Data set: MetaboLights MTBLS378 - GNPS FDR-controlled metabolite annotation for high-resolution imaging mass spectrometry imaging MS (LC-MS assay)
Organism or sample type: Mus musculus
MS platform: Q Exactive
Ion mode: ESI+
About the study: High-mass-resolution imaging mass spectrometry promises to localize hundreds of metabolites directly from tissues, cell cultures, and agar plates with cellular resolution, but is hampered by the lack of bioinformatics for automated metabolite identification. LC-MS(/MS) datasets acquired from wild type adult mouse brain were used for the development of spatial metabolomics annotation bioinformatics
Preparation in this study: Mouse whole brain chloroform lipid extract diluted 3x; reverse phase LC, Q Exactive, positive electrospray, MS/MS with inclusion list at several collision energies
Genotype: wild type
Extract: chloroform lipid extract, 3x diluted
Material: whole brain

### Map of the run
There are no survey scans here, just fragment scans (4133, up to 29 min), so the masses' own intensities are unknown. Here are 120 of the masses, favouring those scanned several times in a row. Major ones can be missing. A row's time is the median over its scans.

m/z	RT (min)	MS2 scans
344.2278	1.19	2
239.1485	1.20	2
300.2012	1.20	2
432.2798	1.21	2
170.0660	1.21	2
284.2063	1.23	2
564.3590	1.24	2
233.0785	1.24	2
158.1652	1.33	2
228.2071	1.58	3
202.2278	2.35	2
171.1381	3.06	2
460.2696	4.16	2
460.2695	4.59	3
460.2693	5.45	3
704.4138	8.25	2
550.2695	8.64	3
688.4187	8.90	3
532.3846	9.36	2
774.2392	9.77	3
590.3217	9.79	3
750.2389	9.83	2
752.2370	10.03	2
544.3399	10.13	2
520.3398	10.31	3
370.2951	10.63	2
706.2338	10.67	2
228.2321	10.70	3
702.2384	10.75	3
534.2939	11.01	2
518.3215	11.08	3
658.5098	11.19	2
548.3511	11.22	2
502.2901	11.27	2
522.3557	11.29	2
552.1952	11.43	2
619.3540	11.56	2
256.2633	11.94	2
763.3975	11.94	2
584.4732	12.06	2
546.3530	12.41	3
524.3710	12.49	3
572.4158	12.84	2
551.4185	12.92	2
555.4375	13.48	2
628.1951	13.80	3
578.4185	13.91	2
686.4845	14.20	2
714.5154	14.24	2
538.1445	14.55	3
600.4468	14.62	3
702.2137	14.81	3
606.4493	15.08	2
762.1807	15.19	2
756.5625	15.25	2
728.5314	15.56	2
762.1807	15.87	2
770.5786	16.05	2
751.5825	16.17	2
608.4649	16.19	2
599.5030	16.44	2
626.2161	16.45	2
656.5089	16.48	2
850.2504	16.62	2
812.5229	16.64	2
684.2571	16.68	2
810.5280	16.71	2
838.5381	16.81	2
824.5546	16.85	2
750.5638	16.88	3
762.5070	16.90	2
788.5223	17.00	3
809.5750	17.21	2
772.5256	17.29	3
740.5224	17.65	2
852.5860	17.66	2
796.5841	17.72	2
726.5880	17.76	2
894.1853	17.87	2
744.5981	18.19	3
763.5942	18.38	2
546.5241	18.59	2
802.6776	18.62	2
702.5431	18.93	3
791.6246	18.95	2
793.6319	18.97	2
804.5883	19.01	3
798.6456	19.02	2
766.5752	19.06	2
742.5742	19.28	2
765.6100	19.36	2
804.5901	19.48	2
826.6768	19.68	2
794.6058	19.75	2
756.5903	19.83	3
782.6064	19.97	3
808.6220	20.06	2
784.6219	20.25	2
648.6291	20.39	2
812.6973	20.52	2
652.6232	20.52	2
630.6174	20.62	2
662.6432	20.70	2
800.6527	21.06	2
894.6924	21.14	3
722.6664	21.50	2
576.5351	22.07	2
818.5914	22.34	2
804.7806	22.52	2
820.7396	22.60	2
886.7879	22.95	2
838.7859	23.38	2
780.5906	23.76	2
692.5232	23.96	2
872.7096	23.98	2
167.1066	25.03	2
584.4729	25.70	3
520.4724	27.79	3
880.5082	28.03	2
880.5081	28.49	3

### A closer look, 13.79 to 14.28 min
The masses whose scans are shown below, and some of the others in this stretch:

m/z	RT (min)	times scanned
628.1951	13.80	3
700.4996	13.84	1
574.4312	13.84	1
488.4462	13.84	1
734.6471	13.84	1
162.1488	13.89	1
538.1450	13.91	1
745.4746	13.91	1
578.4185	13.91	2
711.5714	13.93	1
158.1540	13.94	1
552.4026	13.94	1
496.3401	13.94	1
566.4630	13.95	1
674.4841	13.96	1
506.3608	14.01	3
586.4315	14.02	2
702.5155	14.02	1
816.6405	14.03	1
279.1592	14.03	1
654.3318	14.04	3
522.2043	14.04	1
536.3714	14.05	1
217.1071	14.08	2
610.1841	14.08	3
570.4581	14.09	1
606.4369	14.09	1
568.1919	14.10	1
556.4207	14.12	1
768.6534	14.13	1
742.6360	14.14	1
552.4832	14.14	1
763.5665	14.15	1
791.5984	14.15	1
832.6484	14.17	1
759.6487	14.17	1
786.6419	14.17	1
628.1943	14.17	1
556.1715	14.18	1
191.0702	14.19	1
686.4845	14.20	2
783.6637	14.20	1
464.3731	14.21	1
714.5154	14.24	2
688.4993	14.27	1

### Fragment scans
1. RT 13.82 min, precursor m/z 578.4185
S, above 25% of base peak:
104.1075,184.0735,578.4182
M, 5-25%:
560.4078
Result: Lipid: LPC 22:1 (C30H60NO7P, [M+H]+).
Annotated peaks: 104.1075 = C5H14NO+ | 560.4078 = C30H59NO6P+ (H2O lost) | 578.4182 = precursor

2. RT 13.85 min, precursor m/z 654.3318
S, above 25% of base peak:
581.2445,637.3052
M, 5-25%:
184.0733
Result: Best ion formula, uncertain: C33H54NO8P2+. A better scan would help confirm this.
Annotated peaks: 581.2445 = C29H43O8P2+ (C4H11N lost) | 637.3052 = C33H51O8P2+ (NH3 lost)

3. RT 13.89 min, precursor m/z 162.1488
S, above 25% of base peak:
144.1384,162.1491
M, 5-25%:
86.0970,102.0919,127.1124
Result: The ion is C8H20NO2+.
Annotated peaks: 86.0970 = C5H12N+ (C3H8O2 lost) | 102.0919 = C5H12NO+ (C3H8O lost) | 127.1124 = C8H15O+ (H2O + NH3 lost) | 144.1384 = C8H18NO+ (H2O lost) | 162.1491 = precursor

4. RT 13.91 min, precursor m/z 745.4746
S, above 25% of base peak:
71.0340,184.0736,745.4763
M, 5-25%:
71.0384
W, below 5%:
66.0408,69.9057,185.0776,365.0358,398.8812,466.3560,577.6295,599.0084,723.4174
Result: Tentatively the lipid PS 32:4 (C38H66NO10P, [M+NH4]+).

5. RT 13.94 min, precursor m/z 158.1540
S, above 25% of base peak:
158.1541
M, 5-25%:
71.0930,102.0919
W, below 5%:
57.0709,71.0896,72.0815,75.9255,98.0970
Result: Ion C9H20NO+, likely [M+H]+ of C9H19NO; structure open.
Annotated peaks: 57.0709 = C4H9+ | 72.0815 = C4H10N+ (C5H10O lost) | 98.0970 = C6H12N+ (C3H8O lost) | 102.0919 = C5H12NO+ (C4H8 lost) | 158.1541 = precursor
Candidates for C9H19NO [M+H]+, with the chance of each: N,N-dibutylformamide, CCCCN(C=O)CCCC: 0.11 | N-tert-butyl-2,2-dimethylpropanamide, CC(C)(C)NC(=O)C(C)(C)C: 0.07 | none of these: 0.82

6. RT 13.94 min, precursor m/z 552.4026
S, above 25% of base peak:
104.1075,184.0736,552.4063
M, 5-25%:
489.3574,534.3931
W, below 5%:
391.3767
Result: Level 3: LPC 20:0 | C28H58NO7P | [M+H]+.
Annotated peaks: 104.1075 = C5H14NO+ | 534.3931 = C28H57NO6P+ (H2O lost) | 552.4063 = precursor

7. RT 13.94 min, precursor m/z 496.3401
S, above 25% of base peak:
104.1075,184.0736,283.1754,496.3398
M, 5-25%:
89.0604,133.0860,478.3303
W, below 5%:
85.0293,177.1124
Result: lysophosphatidylcholine; LPC 16:0; C24H50NO7P; [M+H]+. The spectrum gives chain length, not branching or attachment site.
Annotated peaks: 85.0293 = C4H5O2+ | 104.1075 = C5H14NO+ | 478.3303 = C24H49NO6P+ (H2O lost) | 496.3398 = precursor

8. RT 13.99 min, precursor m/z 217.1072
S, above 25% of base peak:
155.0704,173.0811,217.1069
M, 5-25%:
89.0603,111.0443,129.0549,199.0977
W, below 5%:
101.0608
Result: Tentatively Lactone G (AA-DEG), O=C1CCCCC(=O)OCCOCCO1 (C10H16O5, [M+H]+). A better scan would help confirm this.
Annotated peaks: 89.0603 = C4H9O2+ | 111.0443 = C6H7O2+ | 129.0549 = C6H9O3+ (C4H8O2 lost) | 155.0704 = C8H11O3+ (C2H6O2 lost) | 173.0811 = C8H13O4+ (C2H4O lost) | 217.1069 = precursor
Candidates for C10H16O5 [M+H]+, with the chance of each: Lactone G (AA-DEG), O=C1CCCCC(=O)OCCOCCO1: 0.58 | none of these: 0.42

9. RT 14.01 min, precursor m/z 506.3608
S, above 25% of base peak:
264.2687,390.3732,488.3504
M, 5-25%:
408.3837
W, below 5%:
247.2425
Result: Likely the lipid CerP 26:1;O2 (C26H52NO6P, [M+H]+).
Annotated peaks: 264.2687 = C18H34N+ | 408.3837 = C26H50NO2+ (H3PO4 lost) | 488.3504 = C26H51NO5P+ (H2O lost)

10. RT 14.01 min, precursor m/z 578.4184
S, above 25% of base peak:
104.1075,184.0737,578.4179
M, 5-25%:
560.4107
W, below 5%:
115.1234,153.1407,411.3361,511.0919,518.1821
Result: lysophosphatidylcholine; LPC 22:1; C30H60NO7P; [M+H]+.
Annotated peaks: 104.1075 = C5H14NO+ | 578.4179 = precursor

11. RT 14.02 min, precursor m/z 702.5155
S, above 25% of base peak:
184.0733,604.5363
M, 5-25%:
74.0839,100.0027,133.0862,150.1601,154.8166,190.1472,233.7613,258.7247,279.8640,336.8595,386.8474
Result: Small ions: 133.0862 C6H13O3+, 100.0027 C3H2NO3+.

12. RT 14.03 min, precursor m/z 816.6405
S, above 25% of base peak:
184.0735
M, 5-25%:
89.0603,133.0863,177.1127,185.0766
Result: Small ions: 133.0863 C6H13O3+, 89.0603 C4H9O2+.

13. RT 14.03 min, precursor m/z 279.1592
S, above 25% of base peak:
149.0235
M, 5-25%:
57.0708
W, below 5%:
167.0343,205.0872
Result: [M+H]+ of C16H22O4; a weak lead is Dibutyl phthalate, CCCCOC(=O)c1ccccc1C(=O)OCCCC or something close to it.
Annotated peaks: 57.0708 = C4H9+ | 149.0235 = C8H5O3+

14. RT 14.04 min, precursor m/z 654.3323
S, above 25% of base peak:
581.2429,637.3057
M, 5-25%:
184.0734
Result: Best ion formula, uncertain: C33H54NO8P2+. A better scan would help confirm this.
Annotated peaks: 581.2429 = C29H43O8P2+ (C4H11N lost) | 637.3057 = C33H51O8P2+ (NH3 lost)

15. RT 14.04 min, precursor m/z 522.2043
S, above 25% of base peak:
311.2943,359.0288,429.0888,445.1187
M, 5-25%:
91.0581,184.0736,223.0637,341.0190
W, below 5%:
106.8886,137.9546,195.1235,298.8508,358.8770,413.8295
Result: Likely siloxane background ion.

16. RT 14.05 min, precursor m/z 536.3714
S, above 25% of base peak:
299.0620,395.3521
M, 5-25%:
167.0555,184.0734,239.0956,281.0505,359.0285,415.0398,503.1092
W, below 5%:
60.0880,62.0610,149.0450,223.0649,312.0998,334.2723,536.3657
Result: The ion is C27H55NO7P+. Much of the strong signal is not assigned to this ion.

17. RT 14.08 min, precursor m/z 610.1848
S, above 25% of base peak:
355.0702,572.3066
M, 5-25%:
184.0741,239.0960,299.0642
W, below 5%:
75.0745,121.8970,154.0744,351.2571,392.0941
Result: Likely siloxane background ion.

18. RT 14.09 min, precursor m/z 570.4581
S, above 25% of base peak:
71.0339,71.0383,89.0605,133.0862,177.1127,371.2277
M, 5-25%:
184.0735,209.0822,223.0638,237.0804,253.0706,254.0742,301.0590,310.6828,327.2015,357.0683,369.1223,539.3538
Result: Best ion formula, uncertain: C29H64NO9+.
Annotated peaks: 89.0605 = C4H9O2+ | 133.0862 = C6H13O3+ | 177.1127 = C8H17O4+ | 327.2015 = C14H31O8+ | 371.2277 = C16H35O9+
Candidates for C29H60O9 [M+NH4]+, with the chance of each: CCCCCCCCCCCCCOCCOCCOCCOCCOCCOCCOCCOCCO: 0.07 | CC(C)CCCCCCCCCCOCCOCCOCCOCCOCCOCCOCCOCCO: 0.04 | none of these: 0.89

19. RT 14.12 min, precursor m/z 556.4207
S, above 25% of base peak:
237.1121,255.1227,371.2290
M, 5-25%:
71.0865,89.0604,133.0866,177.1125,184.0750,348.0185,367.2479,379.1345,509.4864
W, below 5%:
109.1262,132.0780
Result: Formula candidates: C31H58NO7+ 0.73. Assuming C31H58NO7+: assigned product ions: 367.2479 C21H35O5+, 255.1227 C13H19O5+, 237.1121 C13H17O4+, 71.0865 C5H11+.

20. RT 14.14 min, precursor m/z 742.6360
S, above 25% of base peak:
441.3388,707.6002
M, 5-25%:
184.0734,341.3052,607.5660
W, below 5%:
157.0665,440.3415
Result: Lipid: DG 18:0_26:6 (C47H80O5, [M+NH4]+).
Annotated peaks: 341.3052 = C21H41O3+ | 607.5660 = C39H75O4+ | 707.6002 = C47H79O4+ (H2O + NH3 lost)

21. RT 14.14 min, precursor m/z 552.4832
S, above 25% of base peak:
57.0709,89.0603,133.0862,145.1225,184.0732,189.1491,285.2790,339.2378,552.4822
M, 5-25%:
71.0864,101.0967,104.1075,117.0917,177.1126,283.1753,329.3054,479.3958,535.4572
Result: Neutral losses: NH3 to 535.4572. Small ions: 145.1225 C8H17O2+, 133.0862 C6H13O3+, 117.0917 C6H13O2+, 104.1075 C5H14NO+, 101.0967 C6H13O+, 89.0603 C4H9O2+.

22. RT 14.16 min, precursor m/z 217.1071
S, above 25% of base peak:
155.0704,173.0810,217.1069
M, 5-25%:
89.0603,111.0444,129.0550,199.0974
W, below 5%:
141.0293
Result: Tentatively Lactone G (AA-DEG), O=C1CCCCC(=O)OCCOCCO1 (C10H16O5, [M+H]+). A better scan would help confirm this.
Annotated peaks: 89.0603 = C4H9O2+ | 111.0444 = C6H7O2+ | 129.0550 = C6H9O3+ (C4H8O2 lost) | 155.0704 = C8H11O3+ (C2H6O2 lost) | 173.0810 = C8H13O4+ (C2H4O lost) | 199.0974 = C10H15O4+ (H2O lost) | 217.1069 = precursor
Candidates for C10H16O5 [M+H]+, with the chance of each: Lactone G (AA-DEG), O=C1CCCCC(=O)OCCOCCO1: 0.58 | none of these: 0.42

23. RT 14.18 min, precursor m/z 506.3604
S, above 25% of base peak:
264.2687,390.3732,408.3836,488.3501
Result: Likely the lipid CerP 26:1;O2 (C26H52NO6P, [M+H]+).
Annotated peaks: 264.2687 = C18H34N+ | 408.3836 = C26H50NO2+ (H3PO4 lost) | 488.3501 = C26H51NO5P+ (H2O lost)

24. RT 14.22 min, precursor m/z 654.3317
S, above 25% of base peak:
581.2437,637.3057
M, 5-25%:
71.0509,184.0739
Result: Ion C33H54NO8P2+, likely [M+NH4]+ of C33H50O8P2; structure open. A better scan would help confirm this.
Annotated peaks: 581.2437 = C29H43O8P2+ (C4H11N lost) | 637.3057 = C33H51O8P2+ (NH3 lost)
Candidates for C33H50O8P2 [M+NH4]+, with the chance of each: CC(C)(C)c1ccc(OP2(=O)OCC3(CO2)COP(=O)(Oc2ccc(C(C)(C)C)cc2C(C)(C)C)OC3)c(C(C)(C)C)c1: 0.32 | CC(C)(C)c1cccc(C(C)(C)C)c1OP1(=O)OCC2(CO1)COP(=O)(Oc1c(C(C)(C)C)cccc1C(C)(C)C)OC2 (in silico): 0.04 | none of these: 0.64

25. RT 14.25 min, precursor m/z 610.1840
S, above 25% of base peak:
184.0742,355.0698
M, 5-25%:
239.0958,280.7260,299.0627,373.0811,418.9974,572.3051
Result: Likely siloxane background ion.

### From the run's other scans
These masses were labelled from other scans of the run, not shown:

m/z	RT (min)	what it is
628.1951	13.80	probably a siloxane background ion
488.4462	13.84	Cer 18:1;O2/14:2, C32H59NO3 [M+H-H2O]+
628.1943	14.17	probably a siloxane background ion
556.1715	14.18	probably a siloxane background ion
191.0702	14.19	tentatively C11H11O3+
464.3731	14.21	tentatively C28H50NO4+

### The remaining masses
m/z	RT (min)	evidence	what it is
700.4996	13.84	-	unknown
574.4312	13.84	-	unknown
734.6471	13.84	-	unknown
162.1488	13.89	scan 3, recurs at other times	C8H20NO2+ (perhaps background, or a peak's tail)
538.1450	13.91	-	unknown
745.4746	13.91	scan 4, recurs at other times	tentatively PS 32:4, C38H66NO10P [M+NH4]+ (perhaps background, or a peak's tail)
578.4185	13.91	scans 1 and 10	LPC 22:1, C30H60NO7P [M+H]+
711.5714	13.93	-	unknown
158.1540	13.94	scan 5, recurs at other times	probably C9H19NO [M+H]+ (perhaps background, or a peak's tail)
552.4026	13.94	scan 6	LPC 20:0, C28H58NO7P [M+H]+
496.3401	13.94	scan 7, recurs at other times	LPC 16:0, C24H50NO7P [M+H]+ (perhaps background, or a peak's tail)
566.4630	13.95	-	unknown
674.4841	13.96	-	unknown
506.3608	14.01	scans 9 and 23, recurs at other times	likely CerP 26:1;O2, C26H52NO6P [M+H]+, often an added standard (perhaps background, or a peak's tail)
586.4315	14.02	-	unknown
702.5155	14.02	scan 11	unknown
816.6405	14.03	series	likely an ethoxylated polymer, in a series with steps of C2H4O
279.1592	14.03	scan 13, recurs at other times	tentatively Dibutyl phthalate or an isomer, C16H22O4 [M+H]+, usually a lab contaminant (perhaps background, or a peak's tail)
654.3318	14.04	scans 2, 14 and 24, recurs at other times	probably C33H50O8P2 [M+NH4]+ (perhaps background, or a peak's tail)
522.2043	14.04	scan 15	probably a siloxane background ion
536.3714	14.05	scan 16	probably C27H55NO7P+ (the spectrum may be mixed)
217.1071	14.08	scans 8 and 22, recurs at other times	tentatively Lactone G (AA-DEG), C10H16O5 [M+H]+, usually a lab contaminant (perhaps background, or a peak's tail)
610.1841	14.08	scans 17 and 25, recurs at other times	probably a siloxane background ion (perhaps background, or a peak's tail)
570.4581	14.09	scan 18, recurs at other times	tentatively C29H64NO9+ (perhaps background, or a peak's tail)
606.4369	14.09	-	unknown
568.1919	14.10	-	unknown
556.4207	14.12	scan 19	unknown
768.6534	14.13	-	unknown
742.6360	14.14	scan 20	DG 18:0_26:6, C47H80O5 [M+NH4]+
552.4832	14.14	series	likely an ethoxylated polymer, in a series with steps of C2H4O
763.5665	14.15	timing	probably [M+K]+ of the molecule that gives 742.6360 (DG 18:0_26:6)
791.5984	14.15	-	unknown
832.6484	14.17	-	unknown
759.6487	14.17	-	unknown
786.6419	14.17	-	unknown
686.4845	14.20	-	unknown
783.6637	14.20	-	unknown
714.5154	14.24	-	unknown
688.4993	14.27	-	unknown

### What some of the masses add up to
- At 14.14 min, 2 masses probably come from one molecule, DG 18:0_26:6 (C47H80O5): 742.6360 [M+NH4]+ and 763.5665 [M+K]+.